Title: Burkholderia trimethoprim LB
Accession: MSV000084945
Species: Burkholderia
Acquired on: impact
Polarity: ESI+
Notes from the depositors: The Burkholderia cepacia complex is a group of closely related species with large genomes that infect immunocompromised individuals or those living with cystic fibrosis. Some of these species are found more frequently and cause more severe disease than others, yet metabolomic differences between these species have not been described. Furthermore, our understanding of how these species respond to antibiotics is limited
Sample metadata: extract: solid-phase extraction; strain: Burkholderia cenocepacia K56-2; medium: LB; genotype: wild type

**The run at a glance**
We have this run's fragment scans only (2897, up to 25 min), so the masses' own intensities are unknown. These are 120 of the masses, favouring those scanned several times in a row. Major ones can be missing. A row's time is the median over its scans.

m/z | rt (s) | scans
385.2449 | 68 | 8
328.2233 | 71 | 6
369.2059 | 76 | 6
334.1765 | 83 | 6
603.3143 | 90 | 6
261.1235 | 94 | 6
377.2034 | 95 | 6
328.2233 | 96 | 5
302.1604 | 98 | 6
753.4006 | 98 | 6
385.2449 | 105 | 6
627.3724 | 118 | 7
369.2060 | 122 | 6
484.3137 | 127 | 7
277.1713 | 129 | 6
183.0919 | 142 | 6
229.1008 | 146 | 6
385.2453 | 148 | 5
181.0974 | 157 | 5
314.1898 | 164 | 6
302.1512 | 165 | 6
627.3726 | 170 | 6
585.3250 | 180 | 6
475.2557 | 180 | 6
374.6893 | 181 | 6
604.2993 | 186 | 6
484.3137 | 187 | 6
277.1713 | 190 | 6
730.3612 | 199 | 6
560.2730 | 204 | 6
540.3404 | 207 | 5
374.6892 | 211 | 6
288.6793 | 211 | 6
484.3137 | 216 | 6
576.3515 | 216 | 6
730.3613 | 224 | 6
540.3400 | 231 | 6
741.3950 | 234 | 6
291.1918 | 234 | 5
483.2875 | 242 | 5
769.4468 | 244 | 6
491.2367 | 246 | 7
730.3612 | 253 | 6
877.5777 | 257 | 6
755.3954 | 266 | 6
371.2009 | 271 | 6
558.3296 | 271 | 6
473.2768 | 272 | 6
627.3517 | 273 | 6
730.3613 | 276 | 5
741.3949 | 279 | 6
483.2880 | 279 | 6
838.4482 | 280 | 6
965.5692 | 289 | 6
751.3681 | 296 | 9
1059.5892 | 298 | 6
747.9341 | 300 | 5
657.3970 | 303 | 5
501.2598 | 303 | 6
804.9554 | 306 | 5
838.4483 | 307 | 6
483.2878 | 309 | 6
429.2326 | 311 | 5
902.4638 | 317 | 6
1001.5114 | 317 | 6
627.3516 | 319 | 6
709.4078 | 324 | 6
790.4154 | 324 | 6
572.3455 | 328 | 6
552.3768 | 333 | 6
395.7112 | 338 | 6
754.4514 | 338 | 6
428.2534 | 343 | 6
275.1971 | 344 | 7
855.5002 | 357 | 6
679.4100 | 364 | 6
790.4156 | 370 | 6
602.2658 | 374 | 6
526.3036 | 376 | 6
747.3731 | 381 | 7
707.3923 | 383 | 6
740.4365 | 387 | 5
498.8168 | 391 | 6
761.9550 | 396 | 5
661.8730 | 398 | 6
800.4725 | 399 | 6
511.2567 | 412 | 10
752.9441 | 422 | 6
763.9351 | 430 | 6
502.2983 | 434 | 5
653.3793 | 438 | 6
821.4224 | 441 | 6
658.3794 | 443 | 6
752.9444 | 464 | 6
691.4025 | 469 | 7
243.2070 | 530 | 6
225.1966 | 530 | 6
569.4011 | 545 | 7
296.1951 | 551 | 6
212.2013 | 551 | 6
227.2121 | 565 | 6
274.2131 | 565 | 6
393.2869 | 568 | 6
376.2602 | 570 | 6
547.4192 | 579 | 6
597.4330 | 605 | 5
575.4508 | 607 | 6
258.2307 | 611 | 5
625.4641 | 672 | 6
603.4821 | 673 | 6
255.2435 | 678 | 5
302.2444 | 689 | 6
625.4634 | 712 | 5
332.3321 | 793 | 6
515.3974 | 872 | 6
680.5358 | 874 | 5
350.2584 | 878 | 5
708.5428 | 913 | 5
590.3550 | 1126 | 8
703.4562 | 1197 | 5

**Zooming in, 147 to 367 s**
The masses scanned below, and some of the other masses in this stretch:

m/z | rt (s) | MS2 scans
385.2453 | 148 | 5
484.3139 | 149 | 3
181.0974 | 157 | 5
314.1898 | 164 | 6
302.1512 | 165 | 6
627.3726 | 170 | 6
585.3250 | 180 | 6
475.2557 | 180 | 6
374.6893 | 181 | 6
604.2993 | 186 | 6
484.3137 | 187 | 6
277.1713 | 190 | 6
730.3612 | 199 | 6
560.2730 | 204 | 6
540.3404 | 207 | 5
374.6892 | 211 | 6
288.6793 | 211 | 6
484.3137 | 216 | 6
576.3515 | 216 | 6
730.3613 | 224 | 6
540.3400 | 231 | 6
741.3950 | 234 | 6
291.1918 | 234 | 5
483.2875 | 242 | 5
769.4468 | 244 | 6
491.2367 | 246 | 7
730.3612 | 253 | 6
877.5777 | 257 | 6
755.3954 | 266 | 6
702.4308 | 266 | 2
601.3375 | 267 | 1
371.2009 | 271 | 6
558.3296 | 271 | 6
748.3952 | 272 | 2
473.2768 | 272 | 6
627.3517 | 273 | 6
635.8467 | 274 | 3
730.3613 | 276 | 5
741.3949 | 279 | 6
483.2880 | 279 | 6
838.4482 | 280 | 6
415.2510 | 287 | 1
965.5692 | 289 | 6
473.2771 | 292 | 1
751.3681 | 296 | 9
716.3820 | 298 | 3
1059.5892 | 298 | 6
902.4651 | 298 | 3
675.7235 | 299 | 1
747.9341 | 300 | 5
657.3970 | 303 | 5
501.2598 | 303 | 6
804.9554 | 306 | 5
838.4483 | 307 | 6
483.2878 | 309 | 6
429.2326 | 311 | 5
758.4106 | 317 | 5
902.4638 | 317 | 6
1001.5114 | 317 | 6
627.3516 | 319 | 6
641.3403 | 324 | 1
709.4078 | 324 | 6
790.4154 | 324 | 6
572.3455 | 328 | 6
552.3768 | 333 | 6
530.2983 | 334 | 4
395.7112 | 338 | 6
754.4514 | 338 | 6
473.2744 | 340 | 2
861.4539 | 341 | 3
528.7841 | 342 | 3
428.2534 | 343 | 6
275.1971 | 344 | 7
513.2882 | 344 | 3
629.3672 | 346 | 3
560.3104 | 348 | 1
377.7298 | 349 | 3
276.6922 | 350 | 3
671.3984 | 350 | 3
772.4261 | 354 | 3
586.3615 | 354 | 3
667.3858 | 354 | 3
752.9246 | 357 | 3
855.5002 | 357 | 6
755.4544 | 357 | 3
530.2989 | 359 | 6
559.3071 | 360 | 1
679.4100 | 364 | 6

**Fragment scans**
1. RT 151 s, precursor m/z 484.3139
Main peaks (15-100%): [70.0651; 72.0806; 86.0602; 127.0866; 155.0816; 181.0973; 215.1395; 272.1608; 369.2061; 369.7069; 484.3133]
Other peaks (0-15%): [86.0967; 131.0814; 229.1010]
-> Best ion formula, uncertain: C23H42N5O6+.
Possible structures for C23H41N5O6 [M+H]+ (probability):
- CC(C)CC(NC(=O)C(N)C(C)C)C(=O)NCC(=O)N1CCCC1C(=O)NC(C(=O)O)C(C)C 0.10
- CCC(C)C(N)C(=O)NC(C(=O)NCC(=O)N1CCCC1C(=O)NC(C(=O)O)C(C)C)C(C)C (in silico) 0.04
- none of these 0.86
Fragment ions:
- 484.3133: C23H42N5O6+ precursor
- 272.1608: C12H22N3O4+
- 229.1010: C18H13+
- 215.1395: C10H19N2O3+
- 181.0973: C9H13N2O2+
- 155.0816: C7H11N2O2+
- 131.0814: C5H11N2O2+
- 127.0866: C6H11N2O+
- 86.0967: C5H12N+
- 86.0602: C4H8NO+
- 72.0806: C4H10N+
- 70.0651: C4H8N+

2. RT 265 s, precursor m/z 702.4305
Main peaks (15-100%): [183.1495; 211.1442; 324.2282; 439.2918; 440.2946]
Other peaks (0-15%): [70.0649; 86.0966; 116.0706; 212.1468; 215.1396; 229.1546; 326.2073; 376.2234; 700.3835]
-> Fragments with one fitting formula: 86.0966 C5H12N+, 70.0649 C4H8N+. No confident formula. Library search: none.

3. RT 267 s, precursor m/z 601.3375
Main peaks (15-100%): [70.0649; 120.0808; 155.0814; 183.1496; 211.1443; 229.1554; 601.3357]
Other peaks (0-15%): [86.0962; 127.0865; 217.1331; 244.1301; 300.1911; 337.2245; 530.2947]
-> Fragments with one fitting formula: 155.0814 C7H11N2O2+, 127.0865 C6H11N2O+, 120.0808 C8H10N+, 86.0962 C5H12N+, 70.0649 C4H8N+. No confident formula. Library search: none.

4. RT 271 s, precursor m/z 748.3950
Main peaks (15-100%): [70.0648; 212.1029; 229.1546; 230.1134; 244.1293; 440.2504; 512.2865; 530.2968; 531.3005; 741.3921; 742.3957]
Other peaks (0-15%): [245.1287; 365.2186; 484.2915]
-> Fragments with one fitting formula: 70.0648 C4H8N+. No confident formula. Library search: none.

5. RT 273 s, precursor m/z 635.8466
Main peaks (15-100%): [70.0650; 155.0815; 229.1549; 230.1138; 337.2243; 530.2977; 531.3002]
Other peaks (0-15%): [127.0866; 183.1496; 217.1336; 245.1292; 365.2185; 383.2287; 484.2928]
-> Fragments with one fitting formula: 155.0815 C7H11N2O2+, 127.0866 C6H11N2O+, 70.0650 C4H8N+. No confident formula. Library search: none.

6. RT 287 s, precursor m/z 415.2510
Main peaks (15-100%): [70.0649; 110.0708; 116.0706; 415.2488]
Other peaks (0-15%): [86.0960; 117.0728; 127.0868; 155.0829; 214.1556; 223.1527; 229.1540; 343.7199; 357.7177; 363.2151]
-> Fragments with one fitting formula: 127.0868 C6H11N2O+, 116.0706 C5H10NO2+, 110.0708 C5H8N3+, 86.0960 C5H12N+, 70.0649 C4H8N+. No confident formula. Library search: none.

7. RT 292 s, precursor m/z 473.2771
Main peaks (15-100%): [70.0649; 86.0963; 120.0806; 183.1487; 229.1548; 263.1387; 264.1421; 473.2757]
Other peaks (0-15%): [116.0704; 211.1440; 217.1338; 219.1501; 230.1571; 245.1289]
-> Composition C25H37N4O5+; not identified further. Another ion of the same compound would help confirm this.
Fragment ions:
- 473.2757: C25H37N4O5+ precursor
- 263.1387: C14H19N2O3+
- 245.1289: C14H17N2O2+
- 229.1548: C11H21N2O3+
- 217.1338: C13H17N2O+
- 211.1440: C11H19N2O2+
- 183.1487: C10H19N2O+
- 120.0806: C8H10N+
- 116.0704: C5H10NO2+
- 86.0963: C5H12N+
- 70.0649: C4H8N+

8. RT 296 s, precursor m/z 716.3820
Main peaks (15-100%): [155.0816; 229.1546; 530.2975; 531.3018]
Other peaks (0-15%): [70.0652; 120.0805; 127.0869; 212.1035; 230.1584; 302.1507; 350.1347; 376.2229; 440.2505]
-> Fragments with one fitting formula: 155.0816 C7H11N2O2+, 127.0869 C6H11N2O+, 120.0805 C8H10N+, 70.0652 C4H8N+. No confident formula. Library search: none.

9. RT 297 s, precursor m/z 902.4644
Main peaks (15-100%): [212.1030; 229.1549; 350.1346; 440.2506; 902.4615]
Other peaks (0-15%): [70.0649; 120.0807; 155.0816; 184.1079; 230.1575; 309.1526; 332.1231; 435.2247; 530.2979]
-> C42H64N9O13+; most likely C42H63N9O13 as [M+H]+. No structure assigned.
Possible structures for C42H63N9O13 [M+H]+ (probability):
- CCC(C)C(NC(=O)C1CCCN1C(=O)C(CC(N)=O)NC(=O)C1CCCN1C(=O)C(NC(=O)C(CC(=O)O)NC(=O)C(CO)NC(=O)C(N)Cc1ccccc1)C(C)CC)C(=O)O 0.14
- none of these 0.86
Fragment ions:
- 902.4615: C42H64N9O13+ precursor
- 332.1231: C16H18N3O5+
- 229.1549: C11H21N2O3+
- 212.1030: C9H14N3O3+
- 184.1079: C8H14N3O2+
- 155.0816: C7H11N2O2+
- 120.0807: C8H10N+
- 70.0649: C4H8N+

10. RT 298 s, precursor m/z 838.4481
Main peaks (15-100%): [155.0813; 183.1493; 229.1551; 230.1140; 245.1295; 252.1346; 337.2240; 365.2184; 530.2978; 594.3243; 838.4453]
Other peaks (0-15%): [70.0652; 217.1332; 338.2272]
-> C41H60N9O10+; most likely C41H59N9O10 as [M+H]+. No structure assigned.
Possible structures for C41H59N9O10 [M+H]+ (probability):
- CCC(C)C(NC(=O)C1CCCN1C(=O)CNC(=O)C1CCCN1C(=O)C(Cc1ccccc1)NC(=O)C1CCCN1)C(=O)N1CCCC1C(=O)NC(CC(N)=O)C(=O)O 0.43
- CC(C)CC(NC(=O)C1CCCN1C(=O)CNC(=O)C1CCCN1C(=O)C(Cc1ccccc1)NC(=O)C1CCCN1)C(=O)N1CCCC1C(=O)NC(CC(N)=O)C(=O)O (in silico) 0.03
- none of these 0.54
Fragment ions:
- 838.4453: C41H60N9O10+ precursor
- 594.3243: C27H44N7O8+
- 337.2240: C17H29N4O3+
- 252.1346: C12H18N3O3+
- 229.1551: C11H21N2O3+
- 217.1332: C13H17N2O+
- 183.1493: C10H19N2O+
- 155.0813: C7H11N2O2+
- 70.0652: C4H8N+

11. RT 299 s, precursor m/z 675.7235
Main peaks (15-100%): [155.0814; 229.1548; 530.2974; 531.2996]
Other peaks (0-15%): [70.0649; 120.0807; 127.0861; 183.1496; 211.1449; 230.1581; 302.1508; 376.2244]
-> Fragments with one fitting formula: 155.0814 C7H11N2O2+, 127.0861 C6H11N2O+, 120.0807 C8H10N+, 70.0649 C4H8N+. No confident formula. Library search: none.

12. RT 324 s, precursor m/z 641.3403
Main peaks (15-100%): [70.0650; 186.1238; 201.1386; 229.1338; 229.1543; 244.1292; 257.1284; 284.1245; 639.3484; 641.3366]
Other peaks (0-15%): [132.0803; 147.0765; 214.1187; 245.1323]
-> Fragments with one fitting formula: 147.0765 C5H11N2O3+, 132.0803 C9H10N+, 70.0650 C4H8N+. No confident formula. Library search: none.

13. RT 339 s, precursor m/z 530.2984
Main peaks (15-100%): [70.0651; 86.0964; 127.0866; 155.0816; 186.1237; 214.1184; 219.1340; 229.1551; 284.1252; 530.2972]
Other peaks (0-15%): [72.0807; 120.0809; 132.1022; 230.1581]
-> Tentatively CCC(C)C(NC(=O)C1CCCN1C(=O)C(Cc1ccccc1)NC(=O)C1CCCN1C(=O)CN)C(=O)O or a related isomer (C27H39N5O6, [M+H]+).
Possible structures for C27H39N5O6 [M+H]+ (probability):
- CCC(C)C(NC(=O)C1CCCN1C(=O)C(Cc1ccccc1)NC(=O)C1CCCN1C(=O)CN)C(=O)O 0.41
- CC(C)CC(NC(=O)C1CCCN1C(=O)C(Cc1ccccc1)NC(=O)C1CCCN1C(=O)CN)C(=O)O 0.18
- none of these 0.41
Fragment ions:
- 530.2972: C27H40N5O6+ precursor
- 284.1252: C14H20O6+•
- 229.1551: C11H21N2O3+
- 219.1340: C9H19N2O4+
- 214.1184: C9H16N3O3+
- 186.1237: C8H16N3O2+
- 155.0816: C7H11N2O2+
- 132.1022: C6H14NO2+
- 127.0866: C6H11N2O+
- 120.0809: C8H10N+
- 86.0964: C5H12N+
- 72.0807: C4H10N+
- 70.0651: C4H8N+

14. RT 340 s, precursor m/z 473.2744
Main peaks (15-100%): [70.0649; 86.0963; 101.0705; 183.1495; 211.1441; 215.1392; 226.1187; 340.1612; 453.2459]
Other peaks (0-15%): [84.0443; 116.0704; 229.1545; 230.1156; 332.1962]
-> Fragments with one fitting formula: 116.0704 C5H10NO2+, 101.0705 C4H9N2O+, 86.0963 C5H12N+, 84.0443 C4H6NO+, 70.0649 C4H8N+. No confident formula. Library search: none.

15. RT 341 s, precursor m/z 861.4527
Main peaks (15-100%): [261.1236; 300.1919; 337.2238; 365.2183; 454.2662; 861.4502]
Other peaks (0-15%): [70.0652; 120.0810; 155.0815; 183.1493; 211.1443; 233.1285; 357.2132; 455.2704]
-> Best ion formula, uncertain: C44H61N8O10+.
Fragment ions:
- 861.4502: C44H61N8O10+ precursor
- 454.2662: C21H36N5O6+
- 337.2238: C17H29N4O3+
- 261.1236: C14H17N2O3+
- 233.1285: C13H17N2O2+
- 211.1443: C11H19N2O2+
- 183.1493: C10H19N2O+
- 155.0815: C7H11N2O2+
- 120.0810: C8H10N+
- 70.0652: C4H8N+

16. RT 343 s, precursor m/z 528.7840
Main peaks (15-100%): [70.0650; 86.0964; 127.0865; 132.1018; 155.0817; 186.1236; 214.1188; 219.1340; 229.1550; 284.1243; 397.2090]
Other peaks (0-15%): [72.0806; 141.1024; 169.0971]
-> Fragments with one fitting formula: 169.0971 C8H13N2O2+, 155.0817 C7H11N2O2+, 141.1024 C7H13N2O+, 132.1018 C6H14NO2+, 127.0865 C6H11N2O+, 86.0964 C5H12N+, 72.0806 C4H10N+, 70.0650 C4H8N+. No confident formula. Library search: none.

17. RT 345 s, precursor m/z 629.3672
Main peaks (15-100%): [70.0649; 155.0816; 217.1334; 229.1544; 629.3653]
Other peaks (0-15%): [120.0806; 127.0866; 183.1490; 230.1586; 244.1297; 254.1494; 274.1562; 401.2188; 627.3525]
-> Tentatively CCC(C)C(NC(=O)C(NC(=O)C1CCCN1C(=O)C(Cc1ccccc1)NC(=O)C1CCCN1C(=O)CN)C(C)C)C(=O)O or a related isomer (C32H48N6O7, [M+H]+).
Fragment ions:
- 629.3653: C32H49N6O7+ precursor
- 401.2188: C21H29N4O4+
- 274.1562: C17H22O3+•
- 254.1494: C12H20N3O3+
- 244.1297: C10H18N3O4+
- 229.1544: C11H21N2O3+
- 217.1334: C13H17N2O+
- 183.1490: C10H19N2O+
- 155.0816: C7H11N2O2+
- 127.0866: C6H11N2O+
- 120.0806: C8H10N+
- 70.0649: C4H8N+

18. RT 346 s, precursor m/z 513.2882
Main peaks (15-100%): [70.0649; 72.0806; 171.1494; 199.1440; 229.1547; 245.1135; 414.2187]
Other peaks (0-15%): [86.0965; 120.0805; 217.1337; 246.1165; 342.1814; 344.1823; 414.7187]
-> Fragments with one fitting formula: 171.1494 C9H19N2O+, 120.0805 C8H10N+, 86.0965 C5H12N+, 72.0806 C4H10N+, 70.0649 C4H8N+. No confident formula. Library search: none.

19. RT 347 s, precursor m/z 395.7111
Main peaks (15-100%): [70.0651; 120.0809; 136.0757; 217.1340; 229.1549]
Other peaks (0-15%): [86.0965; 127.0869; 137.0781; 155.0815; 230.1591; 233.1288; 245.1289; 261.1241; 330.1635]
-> Fragments with one fitting formula: 155.0815 C7H11N2O2+, 136.0757 C8H10NO+, 127.0869 C6H11N2O+, 120.0809 C8H10N+, 86.0965 C5H12N+, 70.0651 C4H8N+. No confident formula. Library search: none.

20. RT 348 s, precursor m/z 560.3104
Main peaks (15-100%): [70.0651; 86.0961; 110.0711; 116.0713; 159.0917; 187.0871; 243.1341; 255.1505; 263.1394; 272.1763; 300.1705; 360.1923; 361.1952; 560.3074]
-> Fragments with one fitting formula: 159.0917 C10H11N2+, 110.0711 C5H8N3+, 86.0961 C5H12N+, 70.0651 C4H8N+. No confident formula. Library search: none.

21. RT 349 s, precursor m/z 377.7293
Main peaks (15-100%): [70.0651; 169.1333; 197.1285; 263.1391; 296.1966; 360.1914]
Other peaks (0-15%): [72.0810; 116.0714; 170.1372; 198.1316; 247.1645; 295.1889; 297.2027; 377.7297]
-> Fragments with one fitting formula: 169.1333 C9H17N2O+, 72.0810 C4H10N+, 70.0651 C4H8N+. No confident formula. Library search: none.

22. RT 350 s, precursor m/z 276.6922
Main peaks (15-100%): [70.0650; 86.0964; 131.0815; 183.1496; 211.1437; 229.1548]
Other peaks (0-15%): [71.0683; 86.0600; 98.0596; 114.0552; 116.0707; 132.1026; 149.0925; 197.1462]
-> Fragments with one fitting formula: 70.0650 C4H8N+. No confident formula. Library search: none.

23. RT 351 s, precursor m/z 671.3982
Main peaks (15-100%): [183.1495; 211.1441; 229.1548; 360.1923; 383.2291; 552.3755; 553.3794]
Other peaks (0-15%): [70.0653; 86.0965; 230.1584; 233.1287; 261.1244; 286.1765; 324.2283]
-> Fragments with one fitting formula: 86.0965 C5H12N+, 70.0653 C4H8N+. No confident formula. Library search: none.

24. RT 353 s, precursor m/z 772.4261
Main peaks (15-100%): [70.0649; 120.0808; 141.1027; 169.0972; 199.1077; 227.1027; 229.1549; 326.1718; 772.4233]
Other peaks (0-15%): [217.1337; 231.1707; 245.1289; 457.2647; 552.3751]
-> Best ion formula, uncertain: C38H58N7O10+.
Fragment ions:
- 772.4233: C38H58N7O10+ precursor
- 457.2647: C21H37N4O7+
- 245.1289: C14H17N2O2+
- 231.1707: C11H23N2O3+
- 229.1549: C11H21N2O3+
- 227.1027: C10H15N2O4+
- 217.1337: C13H17N2O+
- 199.1077: C9H15N2O3+
- 169.0972: C8H13N2O2+
- 141.1027: C7H13N2O+
- 120.0808: C8H10N+
- 70.0649: C4H8N+

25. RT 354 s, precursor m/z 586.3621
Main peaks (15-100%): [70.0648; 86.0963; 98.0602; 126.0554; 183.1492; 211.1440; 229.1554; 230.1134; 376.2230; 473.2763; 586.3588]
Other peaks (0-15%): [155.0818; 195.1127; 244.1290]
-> Tentatively CC(C)CC(N)C(=O)NC(CC(C)C)C(=O)N1CCCC1C(=O)N1CCCC1C(=O)NC(Cc1ccccc1)C(=O)O or a related isomer (C31H47N5O6, [M+H]+).
Fragment ions:
- 586.3588: C31H48N5O6+ precursor
- 473.2763: C25H37N4O5+
- 376.2230: C20H30N3O4+
- 244.1290: C10H18N3O4+
- 230.1134: C9H16N3O4+
- 229.1554: C11H21N2O3+
- 211.1440: C11H19N2O2+
- 195.1127: C10H15N2O2+
- 183.1492: C10H19N2O+
- 155.0818: C7H11N2O2+
- 126.0554: C6H8NO2+
- 98.0602: C5H8NO+
- 86.0963: C5H12N+
- 70.0648: C4H8N+

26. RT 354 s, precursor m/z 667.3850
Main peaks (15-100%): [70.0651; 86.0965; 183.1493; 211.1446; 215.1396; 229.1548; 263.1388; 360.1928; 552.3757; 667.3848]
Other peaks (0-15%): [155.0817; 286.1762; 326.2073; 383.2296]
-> Fragments with one fitting formula: 155.0817 C7H11N2O2+, 86.0965 C5H12N+, 70.0651 C4H8N+. No confident formula. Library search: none.

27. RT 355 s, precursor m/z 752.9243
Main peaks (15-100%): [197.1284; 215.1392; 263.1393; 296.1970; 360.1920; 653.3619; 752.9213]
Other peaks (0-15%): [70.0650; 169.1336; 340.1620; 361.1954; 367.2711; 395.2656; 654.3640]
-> Fragments with one fitting formula: 169.1336 C9H17N2O+, 70.0650 C4H8N+. No confident formula. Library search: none.

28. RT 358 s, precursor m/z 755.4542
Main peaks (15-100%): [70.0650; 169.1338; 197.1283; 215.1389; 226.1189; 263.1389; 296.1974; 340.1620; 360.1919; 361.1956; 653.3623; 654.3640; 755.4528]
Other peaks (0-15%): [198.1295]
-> Fragments with one fitting formula: 169.1338 C9H17N2O+, 70.0650 C4H8N+. No confident formula. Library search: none.

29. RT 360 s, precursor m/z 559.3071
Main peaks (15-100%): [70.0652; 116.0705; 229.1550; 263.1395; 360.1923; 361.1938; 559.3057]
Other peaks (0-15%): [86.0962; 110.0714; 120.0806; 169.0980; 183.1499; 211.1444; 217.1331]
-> Fragments with one fitting formula: 120.0806 C8H10N+, 116.0705 C5H10NO2+, 110.0714 C5H8N3+, 86.0962 C5H12N+, 70.0652 C4H8N+. No confident formula. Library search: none.

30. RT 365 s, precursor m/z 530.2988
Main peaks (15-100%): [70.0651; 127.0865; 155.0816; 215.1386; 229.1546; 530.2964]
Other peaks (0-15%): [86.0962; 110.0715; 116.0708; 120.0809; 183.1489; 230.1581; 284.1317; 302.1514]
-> Tentatively CCC(C)C(NC(=O)C1CCCN1C(=O)C(Cc1ccccc1)NC(=O)C1CCCN1C(=O)CN)C(=O)O or a related isomer (C27H39N5O6, [M+H]+).
Possible structures for C27H39N5O6 [M+H]+ (probability):
- CCC(C)C(NC(=O)C1CCCN1C(=O)C(Cc1ccccc1)NC(=O)C1CCCN1C(=O)CN)C(=O)O 0.41
- CC(C)CC(NC(=O)C1CCCN1C(=O)C(Cc1ccccc1)NC(=O)C1CCCN1C(=O)CN)C(=O)O 0.18
- none of these 0.41
Fragment ions:
- 530.2964: C27H40N5O6+ precursor
- 229.1546: C11H21N2O3+
- 215.1386: C10H19N2O3+
- 183.1489: C10H19N2O+
- 155.0816: C7H11N2O2+
- 127.0865: C6H11N2O+
- 120.0809: C8H10N+
- 116.0708: C5H10NO2+
- 110.0715: C5H8N3+
- 86.0962: C5H12N+
- 70.0651: C4H8N+

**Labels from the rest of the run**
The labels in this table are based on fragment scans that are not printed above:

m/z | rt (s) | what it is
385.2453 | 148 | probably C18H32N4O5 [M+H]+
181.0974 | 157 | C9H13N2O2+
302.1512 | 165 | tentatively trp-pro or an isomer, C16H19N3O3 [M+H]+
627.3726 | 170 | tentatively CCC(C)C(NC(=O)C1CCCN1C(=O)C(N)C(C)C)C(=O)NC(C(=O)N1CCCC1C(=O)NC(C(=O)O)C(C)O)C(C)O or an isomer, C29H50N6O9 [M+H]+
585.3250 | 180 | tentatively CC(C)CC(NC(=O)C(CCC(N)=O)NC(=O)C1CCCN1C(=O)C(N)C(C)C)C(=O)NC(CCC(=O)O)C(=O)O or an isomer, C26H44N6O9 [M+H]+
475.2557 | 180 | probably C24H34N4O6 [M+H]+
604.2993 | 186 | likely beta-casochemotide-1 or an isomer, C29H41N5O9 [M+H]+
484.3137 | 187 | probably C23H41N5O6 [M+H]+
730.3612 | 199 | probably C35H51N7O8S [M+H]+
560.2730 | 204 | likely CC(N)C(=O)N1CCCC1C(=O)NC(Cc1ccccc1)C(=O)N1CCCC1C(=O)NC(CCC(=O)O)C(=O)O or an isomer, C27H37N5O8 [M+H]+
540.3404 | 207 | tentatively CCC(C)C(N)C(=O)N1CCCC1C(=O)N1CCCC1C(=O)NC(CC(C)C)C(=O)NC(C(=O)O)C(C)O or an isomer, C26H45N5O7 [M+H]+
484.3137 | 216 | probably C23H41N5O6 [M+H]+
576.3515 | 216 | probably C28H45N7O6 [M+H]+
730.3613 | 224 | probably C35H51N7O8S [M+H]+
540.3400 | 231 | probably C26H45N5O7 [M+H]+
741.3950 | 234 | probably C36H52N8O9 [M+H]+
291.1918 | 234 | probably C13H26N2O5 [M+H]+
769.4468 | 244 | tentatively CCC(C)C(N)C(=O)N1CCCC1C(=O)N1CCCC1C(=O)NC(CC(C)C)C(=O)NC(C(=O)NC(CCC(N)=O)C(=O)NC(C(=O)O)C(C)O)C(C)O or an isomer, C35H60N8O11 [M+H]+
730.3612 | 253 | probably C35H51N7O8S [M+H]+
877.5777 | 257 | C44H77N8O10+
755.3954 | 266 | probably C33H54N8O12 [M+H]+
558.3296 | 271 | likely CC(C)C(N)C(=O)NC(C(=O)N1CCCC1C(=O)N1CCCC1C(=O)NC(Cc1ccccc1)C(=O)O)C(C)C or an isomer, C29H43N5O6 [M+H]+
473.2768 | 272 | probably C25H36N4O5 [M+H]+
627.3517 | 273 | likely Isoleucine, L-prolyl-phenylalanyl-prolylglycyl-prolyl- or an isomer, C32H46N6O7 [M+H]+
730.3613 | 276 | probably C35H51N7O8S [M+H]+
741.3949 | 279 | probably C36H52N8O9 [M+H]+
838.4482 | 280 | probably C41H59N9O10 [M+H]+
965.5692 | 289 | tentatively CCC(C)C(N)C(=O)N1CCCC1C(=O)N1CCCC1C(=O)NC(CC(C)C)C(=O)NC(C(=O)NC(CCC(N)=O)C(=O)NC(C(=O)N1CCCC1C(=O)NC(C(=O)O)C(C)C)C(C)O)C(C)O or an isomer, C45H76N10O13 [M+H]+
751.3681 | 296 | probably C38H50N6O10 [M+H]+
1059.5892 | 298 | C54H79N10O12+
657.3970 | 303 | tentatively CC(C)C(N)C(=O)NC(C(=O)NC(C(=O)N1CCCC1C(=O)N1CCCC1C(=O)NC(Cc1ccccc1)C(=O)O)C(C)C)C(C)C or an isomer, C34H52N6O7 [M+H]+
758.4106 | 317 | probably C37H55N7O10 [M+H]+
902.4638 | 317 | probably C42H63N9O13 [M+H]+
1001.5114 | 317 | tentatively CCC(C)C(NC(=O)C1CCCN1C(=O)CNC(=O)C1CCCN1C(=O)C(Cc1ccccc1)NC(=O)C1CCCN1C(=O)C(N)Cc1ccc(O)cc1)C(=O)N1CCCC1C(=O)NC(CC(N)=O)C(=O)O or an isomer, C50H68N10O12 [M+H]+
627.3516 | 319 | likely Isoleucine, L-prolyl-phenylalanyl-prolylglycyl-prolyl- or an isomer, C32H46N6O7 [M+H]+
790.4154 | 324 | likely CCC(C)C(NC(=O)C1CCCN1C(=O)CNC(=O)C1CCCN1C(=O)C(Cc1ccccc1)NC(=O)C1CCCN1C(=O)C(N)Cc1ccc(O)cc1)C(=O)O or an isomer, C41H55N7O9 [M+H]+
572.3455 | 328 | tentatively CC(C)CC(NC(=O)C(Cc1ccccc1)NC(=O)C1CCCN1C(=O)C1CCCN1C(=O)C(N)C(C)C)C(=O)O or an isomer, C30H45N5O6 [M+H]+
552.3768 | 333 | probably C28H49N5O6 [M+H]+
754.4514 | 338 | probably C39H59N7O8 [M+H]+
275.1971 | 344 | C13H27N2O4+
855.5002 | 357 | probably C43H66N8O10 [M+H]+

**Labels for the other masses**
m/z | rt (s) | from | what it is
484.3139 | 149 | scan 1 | tentatively C23H42N5O6+
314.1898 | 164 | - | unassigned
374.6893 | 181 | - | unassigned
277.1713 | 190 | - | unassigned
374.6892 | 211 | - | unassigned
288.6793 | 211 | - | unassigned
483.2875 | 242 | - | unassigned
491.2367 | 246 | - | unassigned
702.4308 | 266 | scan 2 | unassigned
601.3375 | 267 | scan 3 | unassigned
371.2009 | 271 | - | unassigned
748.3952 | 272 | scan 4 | unassigned
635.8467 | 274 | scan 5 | unassigned
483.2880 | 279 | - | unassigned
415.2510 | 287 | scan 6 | unassigned
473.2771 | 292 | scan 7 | probably C25H37N4O5+
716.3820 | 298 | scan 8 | unassigned
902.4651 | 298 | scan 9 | probably C42H63N9O13 [M+H]+
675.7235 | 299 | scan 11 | unassigned
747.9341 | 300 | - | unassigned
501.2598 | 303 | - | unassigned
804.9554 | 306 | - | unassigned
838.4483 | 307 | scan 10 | probably C41H59N9O10 [M+H]+
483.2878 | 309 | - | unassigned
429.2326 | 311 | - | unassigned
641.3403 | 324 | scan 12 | unassigned
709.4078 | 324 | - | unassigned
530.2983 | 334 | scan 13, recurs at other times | tentatively CCC(C)C(NC(=O)C1CCCN1C(=O)C(Cc1ccccc1)NC(=O)C1CCCN1C(=O)CN)C(=O)O or an isomer, C27H39N5O6 [M+H]+ (perhaps background, or a peak's tail)
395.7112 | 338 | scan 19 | unassigned
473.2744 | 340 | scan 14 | unassigned
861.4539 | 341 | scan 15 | tentatively C44H61N8O10+
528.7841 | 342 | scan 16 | unassigned
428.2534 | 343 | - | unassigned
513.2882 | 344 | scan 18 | unassigned
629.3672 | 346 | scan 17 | tentatively CCC(C)C(NC(=O)C(NC(=O)C1CCCN1C(=O)C(Cc1ccccc1)NC(=O)C1CCCN1C(=O)CN)C(C)C)C(=O)O or an isomer, C32H48N6O7 [M+H]+
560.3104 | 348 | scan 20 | unassigned
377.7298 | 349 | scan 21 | unassigned
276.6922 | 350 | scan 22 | unassigned
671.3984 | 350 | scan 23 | unassigned
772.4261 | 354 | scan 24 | tentatively C38H58N7O10+
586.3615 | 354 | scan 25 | tentatively CC(C)CC(N)C(=O)NC(CC(C)C)C(=O)N1CCCC1C(=O)N1CCCC1C(=O)NC(Cc1ccccc1)C(=O)O or an isomer, C31H47N5O6 [M+H]+
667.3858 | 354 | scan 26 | unassigned
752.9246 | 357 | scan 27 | unassigned
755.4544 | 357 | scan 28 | unassigned
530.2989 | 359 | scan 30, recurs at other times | tentatively CCC(C)C(NC(=O)C1CCCN1C(=O)C(Cc1ccccc1)NC(=O)C1CCCN1C(=O)CN)C(=O)O or an isomer, C27H39N5O6 [M+H]+ (perhaps background, or a peak's tail)
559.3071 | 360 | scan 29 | unassigned
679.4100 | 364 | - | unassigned